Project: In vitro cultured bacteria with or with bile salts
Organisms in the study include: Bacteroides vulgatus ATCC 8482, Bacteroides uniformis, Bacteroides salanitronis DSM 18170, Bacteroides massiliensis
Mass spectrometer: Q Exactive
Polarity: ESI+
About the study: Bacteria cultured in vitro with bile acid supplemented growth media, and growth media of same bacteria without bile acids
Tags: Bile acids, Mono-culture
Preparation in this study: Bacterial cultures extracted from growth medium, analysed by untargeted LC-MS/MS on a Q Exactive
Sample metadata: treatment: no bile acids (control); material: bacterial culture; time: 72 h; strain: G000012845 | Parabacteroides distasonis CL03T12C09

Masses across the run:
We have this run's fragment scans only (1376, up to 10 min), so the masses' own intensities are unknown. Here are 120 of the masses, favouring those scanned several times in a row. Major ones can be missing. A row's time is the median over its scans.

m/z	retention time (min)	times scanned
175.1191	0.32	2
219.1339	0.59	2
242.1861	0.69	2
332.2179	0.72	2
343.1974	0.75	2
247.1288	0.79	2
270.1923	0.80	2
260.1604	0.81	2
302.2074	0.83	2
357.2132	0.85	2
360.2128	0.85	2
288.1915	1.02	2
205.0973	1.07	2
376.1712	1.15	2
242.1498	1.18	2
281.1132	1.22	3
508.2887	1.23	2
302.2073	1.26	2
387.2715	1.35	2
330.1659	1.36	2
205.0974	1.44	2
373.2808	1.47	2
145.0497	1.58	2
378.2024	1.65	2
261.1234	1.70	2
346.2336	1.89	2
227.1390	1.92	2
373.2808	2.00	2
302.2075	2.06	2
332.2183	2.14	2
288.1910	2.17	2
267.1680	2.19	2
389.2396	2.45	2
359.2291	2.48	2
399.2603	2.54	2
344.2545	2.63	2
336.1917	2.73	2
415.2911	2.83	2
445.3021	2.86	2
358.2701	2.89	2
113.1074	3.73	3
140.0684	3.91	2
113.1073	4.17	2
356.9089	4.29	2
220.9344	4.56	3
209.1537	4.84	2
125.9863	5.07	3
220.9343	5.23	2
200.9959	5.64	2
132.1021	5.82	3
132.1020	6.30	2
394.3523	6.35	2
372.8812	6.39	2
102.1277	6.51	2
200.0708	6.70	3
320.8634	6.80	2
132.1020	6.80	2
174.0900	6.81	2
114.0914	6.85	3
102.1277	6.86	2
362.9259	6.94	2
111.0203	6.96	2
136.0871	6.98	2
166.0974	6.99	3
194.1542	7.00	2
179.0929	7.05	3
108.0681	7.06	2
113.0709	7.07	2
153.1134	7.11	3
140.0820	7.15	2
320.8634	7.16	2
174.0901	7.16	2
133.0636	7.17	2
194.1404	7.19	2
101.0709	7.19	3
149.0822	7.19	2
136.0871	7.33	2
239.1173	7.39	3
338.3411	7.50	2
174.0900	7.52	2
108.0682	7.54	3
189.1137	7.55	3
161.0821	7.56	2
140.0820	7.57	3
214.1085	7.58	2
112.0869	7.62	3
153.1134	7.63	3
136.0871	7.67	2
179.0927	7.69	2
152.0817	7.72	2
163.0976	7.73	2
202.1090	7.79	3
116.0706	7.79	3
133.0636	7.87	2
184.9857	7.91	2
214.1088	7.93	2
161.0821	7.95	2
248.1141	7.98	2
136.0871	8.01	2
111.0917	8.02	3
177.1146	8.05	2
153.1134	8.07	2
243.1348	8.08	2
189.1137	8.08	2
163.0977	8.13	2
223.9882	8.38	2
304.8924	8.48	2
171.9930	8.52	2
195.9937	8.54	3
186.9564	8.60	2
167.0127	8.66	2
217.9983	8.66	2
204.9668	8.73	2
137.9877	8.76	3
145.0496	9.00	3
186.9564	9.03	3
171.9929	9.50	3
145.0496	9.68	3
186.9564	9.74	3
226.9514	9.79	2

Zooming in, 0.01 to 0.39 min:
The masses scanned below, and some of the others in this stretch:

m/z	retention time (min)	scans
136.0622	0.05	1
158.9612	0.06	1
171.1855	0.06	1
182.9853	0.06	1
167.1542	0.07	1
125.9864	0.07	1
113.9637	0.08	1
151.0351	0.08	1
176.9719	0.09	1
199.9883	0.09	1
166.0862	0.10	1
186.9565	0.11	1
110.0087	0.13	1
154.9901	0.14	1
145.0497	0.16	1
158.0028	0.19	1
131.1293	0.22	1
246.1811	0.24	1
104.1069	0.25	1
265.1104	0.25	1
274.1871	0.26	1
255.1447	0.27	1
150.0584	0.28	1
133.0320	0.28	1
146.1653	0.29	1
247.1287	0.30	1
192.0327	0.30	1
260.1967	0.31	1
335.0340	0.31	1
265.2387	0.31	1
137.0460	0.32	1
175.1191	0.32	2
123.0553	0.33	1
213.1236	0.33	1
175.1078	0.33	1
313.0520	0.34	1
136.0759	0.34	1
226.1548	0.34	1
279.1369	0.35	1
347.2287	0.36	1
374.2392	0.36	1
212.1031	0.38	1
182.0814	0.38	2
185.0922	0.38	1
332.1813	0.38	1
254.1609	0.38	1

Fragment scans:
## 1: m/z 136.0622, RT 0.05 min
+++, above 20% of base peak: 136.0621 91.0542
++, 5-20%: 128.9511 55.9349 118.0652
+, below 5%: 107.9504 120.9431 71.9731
Ion formula probably C5H6N5+.

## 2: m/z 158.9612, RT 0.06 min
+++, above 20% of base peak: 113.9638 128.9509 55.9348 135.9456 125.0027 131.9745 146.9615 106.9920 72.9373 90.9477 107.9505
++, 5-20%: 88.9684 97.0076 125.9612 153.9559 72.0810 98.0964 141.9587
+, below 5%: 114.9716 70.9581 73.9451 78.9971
Reads as inorganic or metal-containing ion. Estimated probability 0.80.

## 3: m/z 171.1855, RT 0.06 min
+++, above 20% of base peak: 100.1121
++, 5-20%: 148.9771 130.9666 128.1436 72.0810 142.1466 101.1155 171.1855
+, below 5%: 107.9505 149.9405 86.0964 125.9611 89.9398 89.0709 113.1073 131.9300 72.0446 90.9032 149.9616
Likely formula C10H22N2 ([M+H]+, ion C10H23N2+). This scan alone may not settle the call. Estimated probability 0.83.
Ranked candidates for C10H22N2 [M+H]+:
- N,N,N',N'-tetraethylethene-1,2-diamine, CCN(C=CN(CC)CC)CC 16%
- not listed 84%

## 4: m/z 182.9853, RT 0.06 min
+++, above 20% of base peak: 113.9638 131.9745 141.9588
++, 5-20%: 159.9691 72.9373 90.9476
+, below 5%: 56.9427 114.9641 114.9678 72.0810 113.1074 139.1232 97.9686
Reads as inorganic or metal-containing ion. Estimated probability 0.80.

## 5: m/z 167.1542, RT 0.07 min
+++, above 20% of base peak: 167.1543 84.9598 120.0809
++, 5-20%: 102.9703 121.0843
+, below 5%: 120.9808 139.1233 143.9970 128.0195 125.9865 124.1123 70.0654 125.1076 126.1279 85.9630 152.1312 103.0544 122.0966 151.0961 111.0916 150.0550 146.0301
Ion formula probably C10H19N2+. May be an in-source fragment. Some main peaks are unassigned, so the spectrum may be mixed.

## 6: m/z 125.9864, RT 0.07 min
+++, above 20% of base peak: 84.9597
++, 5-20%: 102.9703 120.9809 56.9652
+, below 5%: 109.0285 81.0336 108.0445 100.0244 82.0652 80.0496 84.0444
Reads as calcium adduct ion (CaC3H4NO2+). Estimated probability 0.65.

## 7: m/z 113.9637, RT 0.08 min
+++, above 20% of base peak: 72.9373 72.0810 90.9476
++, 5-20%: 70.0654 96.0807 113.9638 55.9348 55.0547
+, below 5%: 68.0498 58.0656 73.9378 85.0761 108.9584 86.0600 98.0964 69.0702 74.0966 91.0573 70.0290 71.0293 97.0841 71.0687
Reads as iron adduct ion (FeC2H4NO+). This scan alone may not settle the call. Estimated probability 0.95.

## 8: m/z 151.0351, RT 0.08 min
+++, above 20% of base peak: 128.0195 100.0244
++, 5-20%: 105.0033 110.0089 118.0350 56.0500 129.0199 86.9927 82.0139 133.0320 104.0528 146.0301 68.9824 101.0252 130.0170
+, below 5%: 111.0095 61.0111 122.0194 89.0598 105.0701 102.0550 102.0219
Reads as magnesium adduct ion (MgC5H7N2O2+). Estimated probability 0.79.

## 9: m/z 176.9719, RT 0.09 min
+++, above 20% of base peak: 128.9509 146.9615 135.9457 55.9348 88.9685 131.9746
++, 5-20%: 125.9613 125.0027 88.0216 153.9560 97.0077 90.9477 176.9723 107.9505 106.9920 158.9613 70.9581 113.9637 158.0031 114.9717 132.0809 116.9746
Reads as inorganic or metal-containing ion. Estimated probability 0.80.

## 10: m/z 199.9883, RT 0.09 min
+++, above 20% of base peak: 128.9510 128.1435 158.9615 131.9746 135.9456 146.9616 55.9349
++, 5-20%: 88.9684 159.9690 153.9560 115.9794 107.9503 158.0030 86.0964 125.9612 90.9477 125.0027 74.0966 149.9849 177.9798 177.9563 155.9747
Reads as inorganic or metal-containing ion. Estimated probability 0.80.

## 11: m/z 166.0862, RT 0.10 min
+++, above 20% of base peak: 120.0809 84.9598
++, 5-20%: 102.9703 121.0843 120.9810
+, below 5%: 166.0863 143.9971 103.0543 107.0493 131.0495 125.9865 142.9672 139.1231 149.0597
Precursor loses CH2O2 to 120.0809. Tentatively Phenylalanine, NC(Cc1ccccc1)C(=O)O (C9H11NO2, [M+H]+). Estimated probability 0.50.
Ranked candidates for C9H11NO2 [M+H]+:
- Phenylalanine, NC(Cc1ccccc1)C(=O)O 50%
- not listed 50%

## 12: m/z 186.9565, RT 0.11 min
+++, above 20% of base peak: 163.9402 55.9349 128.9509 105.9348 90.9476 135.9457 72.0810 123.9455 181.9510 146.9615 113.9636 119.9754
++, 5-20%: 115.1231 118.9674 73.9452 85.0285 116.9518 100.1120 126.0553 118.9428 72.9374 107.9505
Reads as inorganic or metal-containing ion. Estimated probability 0.80.

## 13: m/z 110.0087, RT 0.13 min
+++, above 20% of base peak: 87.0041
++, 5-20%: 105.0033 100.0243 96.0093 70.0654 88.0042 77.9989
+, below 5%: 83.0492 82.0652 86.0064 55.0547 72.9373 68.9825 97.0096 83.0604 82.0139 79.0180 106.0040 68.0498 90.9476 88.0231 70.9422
Reads as magnesium adduct ion (MgC3H4NO2+). Estimated probability 0.94.

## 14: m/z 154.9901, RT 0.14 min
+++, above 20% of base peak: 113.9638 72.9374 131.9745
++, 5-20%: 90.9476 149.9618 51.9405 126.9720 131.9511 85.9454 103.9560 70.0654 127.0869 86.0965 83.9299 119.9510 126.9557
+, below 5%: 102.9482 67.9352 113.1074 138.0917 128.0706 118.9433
Reads as inorganic or metal-containing ion. Estimated probability 0.80.

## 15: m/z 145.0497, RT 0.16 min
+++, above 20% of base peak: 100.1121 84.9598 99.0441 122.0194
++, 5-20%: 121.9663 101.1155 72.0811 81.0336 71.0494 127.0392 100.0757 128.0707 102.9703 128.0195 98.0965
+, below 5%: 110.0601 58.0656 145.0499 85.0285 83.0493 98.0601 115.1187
Precursor loses CH2O2 to 99.0441, CH2O2 + H2O to 81.0336, C2H2O3 to 71.0494. Fragment formulas: 127.0392 C6H7O3+, 99.0441 C5H7O2+, 85.0285 C4H5O2+, 83.0493 C5H7O+, 81.0336 C5H5O+, 71.0494 C4H7O+. The ion is C6H9O4+. Some main peaks are unassigned, so the spectrum may be mixed.

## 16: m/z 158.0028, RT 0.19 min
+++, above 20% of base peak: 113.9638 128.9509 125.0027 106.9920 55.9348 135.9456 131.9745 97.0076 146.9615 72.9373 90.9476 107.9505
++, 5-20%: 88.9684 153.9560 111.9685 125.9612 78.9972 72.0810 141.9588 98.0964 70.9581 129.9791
Reads as inorganic or metal-containing ion. This scan alone may not settle the call. Estimated probability 0.78.

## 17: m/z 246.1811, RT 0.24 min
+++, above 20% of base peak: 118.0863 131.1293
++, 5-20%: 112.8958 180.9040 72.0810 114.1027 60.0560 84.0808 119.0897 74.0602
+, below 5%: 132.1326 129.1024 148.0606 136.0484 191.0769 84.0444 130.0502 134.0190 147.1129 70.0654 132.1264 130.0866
Assigned product ions: 118.0863 C5H12NO2+, 114.1027 C5H12N3+, 84.0808 C5H10N+, 72.0810 C4H10N+. Ion formula probably C11H24N3O3+.

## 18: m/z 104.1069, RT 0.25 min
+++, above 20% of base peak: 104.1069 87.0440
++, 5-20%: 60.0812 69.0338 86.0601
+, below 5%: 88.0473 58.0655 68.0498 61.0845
The ion is C5H14NO+.

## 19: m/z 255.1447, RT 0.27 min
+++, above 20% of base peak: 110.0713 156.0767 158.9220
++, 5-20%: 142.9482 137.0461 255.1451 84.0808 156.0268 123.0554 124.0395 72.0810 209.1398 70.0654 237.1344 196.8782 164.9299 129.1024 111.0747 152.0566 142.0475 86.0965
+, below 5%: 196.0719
[M+H]+ of C11H18N4O3; a weak lead is histidyl-dl-valine, CC(C)C(NC(=O)C(N)Cc1cnc[nH]1)C(=O)O or something close to it. Estimated probability 0.54.

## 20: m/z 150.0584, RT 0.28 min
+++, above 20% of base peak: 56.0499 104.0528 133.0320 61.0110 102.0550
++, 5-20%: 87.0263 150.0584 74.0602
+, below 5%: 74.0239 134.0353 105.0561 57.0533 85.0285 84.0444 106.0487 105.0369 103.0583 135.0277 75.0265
The precursor loses CH2O2 (formic acid (or H2O + CO)) to 104.0528. Neutral formula C5H11NO2S ([M+H]+); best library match Methionine, SMILES CSCCC(N)C(=O)O.

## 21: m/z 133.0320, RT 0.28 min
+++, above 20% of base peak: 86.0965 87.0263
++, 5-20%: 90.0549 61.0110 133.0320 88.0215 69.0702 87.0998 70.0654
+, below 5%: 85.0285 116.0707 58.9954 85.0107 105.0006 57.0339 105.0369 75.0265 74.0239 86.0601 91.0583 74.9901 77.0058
Comes out with scan 20, and the two masses fit one molecule, C5H11NO2S, as [M+H]+ there and [M+H-NH3]+ here. From this scan alone: Precursor loses CH2O2 to 87.0263. Small ions: 69.0702 C5H9+. Formula: undetermined. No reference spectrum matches.

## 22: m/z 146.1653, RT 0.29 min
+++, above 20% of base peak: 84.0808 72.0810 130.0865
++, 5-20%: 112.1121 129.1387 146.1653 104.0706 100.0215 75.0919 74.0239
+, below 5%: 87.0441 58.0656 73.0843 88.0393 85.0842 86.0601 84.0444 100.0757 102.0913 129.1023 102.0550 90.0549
Precursor loses NH3 to 129.1387. Peaks explained: 129.1387 C7H17N2+, 75.0919 C3H11N2+, 72.0810 C4H10N+, 58.0656 C3H8N+. Likely spermidine, NCCCCNCCCN (C7H19N3, [M+H]+). Some main peaks are unassigned, so the spectrum may be mixed.

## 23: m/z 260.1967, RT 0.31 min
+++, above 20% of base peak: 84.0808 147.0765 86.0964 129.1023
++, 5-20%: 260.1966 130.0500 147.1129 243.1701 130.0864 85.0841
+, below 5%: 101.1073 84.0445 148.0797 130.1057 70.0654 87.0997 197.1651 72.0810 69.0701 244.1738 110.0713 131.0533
Precursor loses NH3 to 243.1701. Likely formula C12H25N3O3 ([M+H]+, ion C12H26N3O3+). Estimated probability 1.00.
Ranked candidates for C12H25N3O3 [M+H]+:
- Lysyl-Isoleucine, CCC(C)C(NC(=O)C(N)CCCCN)C(=O)O 9%
- isoleucyl-lysine, CCC(C)C(N)C(=O)NC(CCCCN)C(=O)O 5%
- H-Lys-Leu-OH, CC(C)CC(NC(=O)C(N)CCCCN)C(=O)O 5%
- 6-amino-2-(2-aminohexanoylamino)hexanoic acid, CCCCC(N)C(=O)NC(CCCCN)C(=O)O 3%
- not listed 78%

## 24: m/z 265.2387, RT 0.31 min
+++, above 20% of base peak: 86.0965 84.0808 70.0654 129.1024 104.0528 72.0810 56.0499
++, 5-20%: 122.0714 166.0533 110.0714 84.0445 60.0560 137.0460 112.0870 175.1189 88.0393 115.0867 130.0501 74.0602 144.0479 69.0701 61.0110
Ion formula probably C15H29N4+. This spectrum alone may not be enough to confirm it. Estimated probability 0.53.

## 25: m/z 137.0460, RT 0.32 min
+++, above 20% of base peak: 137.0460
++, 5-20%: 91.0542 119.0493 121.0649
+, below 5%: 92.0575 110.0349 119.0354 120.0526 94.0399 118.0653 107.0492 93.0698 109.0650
Precursor loses H2O to 119.0354, HCN to 110.0349. The ion is C5H5N4O+.

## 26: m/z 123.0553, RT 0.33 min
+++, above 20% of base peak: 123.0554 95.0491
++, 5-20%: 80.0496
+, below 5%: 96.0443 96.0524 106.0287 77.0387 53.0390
Precursor loses HCN to 96.0443, HNCO to 80.0496. The ion is C6H7N2O+.

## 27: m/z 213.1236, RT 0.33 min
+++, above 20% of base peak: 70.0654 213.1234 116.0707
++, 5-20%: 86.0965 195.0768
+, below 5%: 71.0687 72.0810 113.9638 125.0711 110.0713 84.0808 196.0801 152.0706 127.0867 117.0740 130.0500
Likely Pro-Pro, O=C(O)C1CCCN1C(=O)C1CCCN1 or a close isomer (C10H16N2O3, [M+H]+). Estimated probability 0.73. Class: Carboxylic acids and derivatives.

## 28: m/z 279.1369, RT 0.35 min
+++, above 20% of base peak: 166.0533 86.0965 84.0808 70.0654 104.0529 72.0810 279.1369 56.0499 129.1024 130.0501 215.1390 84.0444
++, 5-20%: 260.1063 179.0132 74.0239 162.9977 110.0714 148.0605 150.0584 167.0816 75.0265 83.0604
Assigned ions: 166.0533 C5H12NO3S+, 86.0965 C5H12N+, 84.0808 C5H10N+, 70.0654 C4H8N+. Likely formula C11H22N2O4S ([M+H]+, ion C11H23N2O4S+). Estimated probability 0.88.
Ranked candidates for C11H22N2O4S [M+H]+:
- Ile-Met(O), CCC(C)C(N)C(=O)NC(CC[S+](C)[O-])C(=O)O 6%
- CC(C)CC(N)C(=O)NC(CCS(C)=O)C(=O)O 4%
- not listed 90%

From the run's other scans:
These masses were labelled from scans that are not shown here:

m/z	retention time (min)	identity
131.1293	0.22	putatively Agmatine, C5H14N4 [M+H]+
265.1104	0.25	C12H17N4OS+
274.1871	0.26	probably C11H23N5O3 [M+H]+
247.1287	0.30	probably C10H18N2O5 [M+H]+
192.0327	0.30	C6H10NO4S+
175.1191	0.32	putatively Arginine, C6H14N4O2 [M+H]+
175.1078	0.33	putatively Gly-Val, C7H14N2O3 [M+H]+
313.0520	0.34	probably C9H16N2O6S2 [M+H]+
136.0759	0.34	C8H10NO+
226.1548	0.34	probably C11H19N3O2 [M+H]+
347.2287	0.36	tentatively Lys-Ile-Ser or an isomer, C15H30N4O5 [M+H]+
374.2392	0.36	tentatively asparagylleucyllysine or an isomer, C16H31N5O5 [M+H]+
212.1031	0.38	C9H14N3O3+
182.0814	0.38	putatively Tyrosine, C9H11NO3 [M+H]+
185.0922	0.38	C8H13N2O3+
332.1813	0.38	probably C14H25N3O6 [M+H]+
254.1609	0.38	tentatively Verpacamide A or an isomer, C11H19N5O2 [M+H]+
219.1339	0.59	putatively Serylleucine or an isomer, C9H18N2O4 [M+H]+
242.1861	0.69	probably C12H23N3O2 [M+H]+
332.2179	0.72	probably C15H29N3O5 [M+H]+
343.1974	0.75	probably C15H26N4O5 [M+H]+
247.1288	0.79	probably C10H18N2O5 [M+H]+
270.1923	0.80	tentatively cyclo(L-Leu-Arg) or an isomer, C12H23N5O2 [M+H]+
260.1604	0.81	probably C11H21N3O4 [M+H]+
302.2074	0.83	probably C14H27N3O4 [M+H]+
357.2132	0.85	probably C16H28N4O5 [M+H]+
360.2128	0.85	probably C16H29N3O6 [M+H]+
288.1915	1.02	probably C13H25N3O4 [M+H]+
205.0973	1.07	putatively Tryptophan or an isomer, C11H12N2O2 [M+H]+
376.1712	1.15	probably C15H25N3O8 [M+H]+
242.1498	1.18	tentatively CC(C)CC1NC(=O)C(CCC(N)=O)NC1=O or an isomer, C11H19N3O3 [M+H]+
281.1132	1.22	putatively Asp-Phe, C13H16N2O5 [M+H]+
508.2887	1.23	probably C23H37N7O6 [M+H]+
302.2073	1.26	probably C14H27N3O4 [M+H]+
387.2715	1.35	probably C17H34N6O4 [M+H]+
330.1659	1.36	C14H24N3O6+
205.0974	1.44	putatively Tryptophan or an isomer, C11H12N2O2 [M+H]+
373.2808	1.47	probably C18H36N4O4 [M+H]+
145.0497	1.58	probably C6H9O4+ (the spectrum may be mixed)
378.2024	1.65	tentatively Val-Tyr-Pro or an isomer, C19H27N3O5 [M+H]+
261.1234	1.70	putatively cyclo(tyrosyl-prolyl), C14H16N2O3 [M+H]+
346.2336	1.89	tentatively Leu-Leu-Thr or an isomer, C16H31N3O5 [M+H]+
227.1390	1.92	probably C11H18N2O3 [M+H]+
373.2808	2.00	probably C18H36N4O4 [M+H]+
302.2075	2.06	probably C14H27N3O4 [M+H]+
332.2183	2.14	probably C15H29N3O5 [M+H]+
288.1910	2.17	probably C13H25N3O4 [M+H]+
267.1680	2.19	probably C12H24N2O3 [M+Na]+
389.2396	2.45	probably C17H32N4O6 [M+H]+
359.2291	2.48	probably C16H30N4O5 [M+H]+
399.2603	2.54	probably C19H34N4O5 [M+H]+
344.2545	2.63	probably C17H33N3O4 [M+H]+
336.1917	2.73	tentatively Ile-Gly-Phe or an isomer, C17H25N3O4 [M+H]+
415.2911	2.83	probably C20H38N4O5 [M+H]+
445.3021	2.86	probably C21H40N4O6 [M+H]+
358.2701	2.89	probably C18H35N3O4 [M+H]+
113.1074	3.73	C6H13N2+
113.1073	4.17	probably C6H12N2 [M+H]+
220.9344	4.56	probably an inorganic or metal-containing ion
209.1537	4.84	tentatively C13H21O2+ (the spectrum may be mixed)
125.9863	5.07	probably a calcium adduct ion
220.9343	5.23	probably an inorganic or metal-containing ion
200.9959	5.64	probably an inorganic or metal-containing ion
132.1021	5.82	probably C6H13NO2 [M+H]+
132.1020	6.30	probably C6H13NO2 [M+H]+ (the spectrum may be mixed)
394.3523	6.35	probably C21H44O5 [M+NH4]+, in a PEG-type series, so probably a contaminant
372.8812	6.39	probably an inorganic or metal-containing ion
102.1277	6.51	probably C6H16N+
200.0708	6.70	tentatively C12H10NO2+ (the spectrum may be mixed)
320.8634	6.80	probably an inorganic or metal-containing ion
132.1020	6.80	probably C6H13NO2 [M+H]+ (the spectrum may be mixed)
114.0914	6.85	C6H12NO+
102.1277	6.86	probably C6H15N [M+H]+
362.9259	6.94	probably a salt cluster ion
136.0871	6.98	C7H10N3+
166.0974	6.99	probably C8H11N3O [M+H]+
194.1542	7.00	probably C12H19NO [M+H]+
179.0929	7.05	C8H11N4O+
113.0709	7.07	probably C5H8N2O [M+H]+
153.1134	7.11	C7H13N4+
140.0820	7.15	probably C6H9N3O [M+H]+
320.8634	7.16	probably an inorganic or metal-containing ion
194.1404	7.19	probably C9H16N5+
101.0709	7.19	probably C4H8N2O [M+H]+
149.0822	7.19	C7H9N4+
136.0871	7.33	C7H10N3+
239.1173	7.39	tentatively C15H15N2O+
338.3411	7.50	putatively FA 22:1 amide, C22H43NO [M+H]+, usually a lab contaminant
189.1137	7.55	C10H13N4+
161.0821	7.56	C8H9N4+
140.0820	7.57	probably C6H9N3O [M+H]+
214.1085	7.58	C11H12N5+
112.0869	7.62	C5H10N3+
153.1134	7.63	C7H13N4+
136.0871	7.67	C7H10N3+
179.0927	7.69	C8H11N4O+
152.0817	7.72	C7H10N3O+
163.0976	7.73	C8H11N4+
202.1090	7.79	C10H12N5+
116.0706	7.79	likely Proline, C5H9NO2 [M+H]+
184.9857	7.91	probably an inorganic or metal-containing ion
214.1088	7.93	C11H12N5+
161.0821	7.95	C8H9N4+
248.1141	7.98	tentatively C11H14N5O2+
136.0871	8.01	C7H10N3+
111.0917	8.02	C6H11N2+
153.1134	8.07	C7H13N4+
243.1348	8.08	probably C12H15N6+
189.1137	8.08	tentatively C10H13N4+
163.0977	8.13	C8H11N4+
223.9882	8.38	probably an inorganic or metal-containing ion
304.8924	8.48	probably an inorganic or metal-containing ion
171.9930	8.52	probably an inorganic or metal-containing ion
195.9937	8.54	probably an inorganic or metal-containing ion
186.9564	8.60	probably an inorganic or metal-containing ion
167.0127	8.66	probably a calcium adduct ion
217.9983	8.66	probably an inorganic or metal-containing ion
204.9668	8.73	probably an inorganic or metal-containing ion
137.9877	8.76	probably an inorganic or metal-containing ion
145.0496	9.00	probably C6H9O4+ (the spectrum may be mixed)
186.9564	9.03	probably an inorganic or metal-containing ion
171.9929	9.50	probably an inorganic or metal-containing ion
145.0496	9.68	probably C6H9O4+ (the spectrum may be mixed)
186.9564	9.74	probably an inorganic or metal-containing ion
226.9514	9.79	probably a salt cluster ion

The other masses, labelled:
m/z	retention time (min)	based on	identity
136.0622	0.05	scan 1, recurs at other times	tentatively C5H6N5+ (perhaps background, or a peak's tail)
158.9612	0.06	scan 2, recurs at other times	probably an inorganic or metal-containing ion (perhaps background, or a peak's tail)
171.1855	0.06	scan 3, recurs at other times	probably C10H22N2 [M+H]+ (perhaps background, or a peak's tail)
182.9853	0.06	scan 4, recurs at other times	probably an inorganic or metal-containing ion (perhaps background, or a peak's tail)
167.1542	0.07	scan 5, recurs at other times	tentatively C10H19N2+ (the spectrum may be mixed) (perhaps background, or a peak's tail)
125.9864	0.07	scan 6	probably a calcium adduct ion
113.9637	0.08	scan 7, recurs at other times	probably an iron adduct ion (perhaps background, or a peak's tail)
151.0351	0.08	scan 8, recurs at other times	probably a magnesium adduct ion (perhaps background, or a peak's tail)
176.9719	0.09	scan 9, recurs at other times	probably an inorganic or metal-containing ion (perhaps background, or a peak's tail)
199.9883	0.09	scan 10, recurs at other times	probably an inorganic or metal-containing ion (perhaps background, or a peak's tail)
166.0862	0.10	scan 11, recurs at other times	tentatively Phenylalanine, C9H11NO2 [M+H]+ (perhaps background, or a peak's tail)
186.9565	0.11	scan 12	probably an inorganic or metal-containing ion
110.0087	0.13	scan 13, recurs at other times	probably a magnesium adduct ion (perhaps background, or a peak's tail)
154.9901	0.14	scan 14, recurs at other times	probably an inorganic or metal-containing ion (perhaps background, or a peak's tail)
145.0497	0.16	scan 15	probably C6H9O4+ (the spectrum may be mixed)
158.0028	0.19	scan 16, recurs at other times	probably an inorganic or metal-containing ion (perhaps background, or a peak's tail)
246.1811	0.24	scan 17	tentatively C11H24N3O3+
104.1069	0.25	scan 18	probably C5H14NO+
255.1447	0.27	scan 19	tentatively histidyl-dl-valine or an isomer, C11H18N4O3 [M+H]+
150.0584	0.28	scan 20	putatively Methionine, C5H11NO2S [M+H]+
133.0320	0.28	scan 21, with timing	probably [M+H-NH3]+ of the molecule that gives 150.0584 (putatively Methionine)
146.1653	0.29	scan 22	likely spermidine, C7H19N3 [M+H]+ (the spectrum may be mixed)
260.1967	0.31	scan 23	probably C12H25N3O3 [M+H]+
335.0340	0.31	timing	probably [M+Na]+ of the molecule that gives 313.0520 (C9H16N2O6S2)
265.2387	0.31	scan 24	tentatively C15H29N4+
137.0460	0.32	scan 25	probably C5H5N4O+
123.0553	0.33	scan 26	probably C6H7N2O+
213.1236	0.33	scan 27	likely Pro-Pro or an isomer, C10H16N2O3 [M+H]+
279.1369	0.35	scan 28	probably C11H22N2O4S [M+H]+
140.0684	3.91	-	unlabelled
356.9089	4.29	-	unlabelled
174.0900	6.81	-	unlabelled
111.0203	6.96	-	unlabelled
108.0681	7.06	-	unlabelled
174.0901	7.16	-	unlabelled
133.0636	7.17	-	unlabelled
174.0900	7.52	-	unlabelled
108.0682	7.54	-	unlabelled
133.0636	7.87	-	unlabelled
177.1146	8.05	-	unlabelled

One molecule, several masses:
- At 0.28 min, 2 masses probably come from one molecule, putatively Methionine (C5H11NO2S): 150.0584 [M+H]+ and 133.0320 [M+H-NH3]+.
- At 0.34 min, 2 masses probably come from one molecule, C9H16N2O6S2: 313.0520 [M+H]+ and 335.0340 [M+Na]+.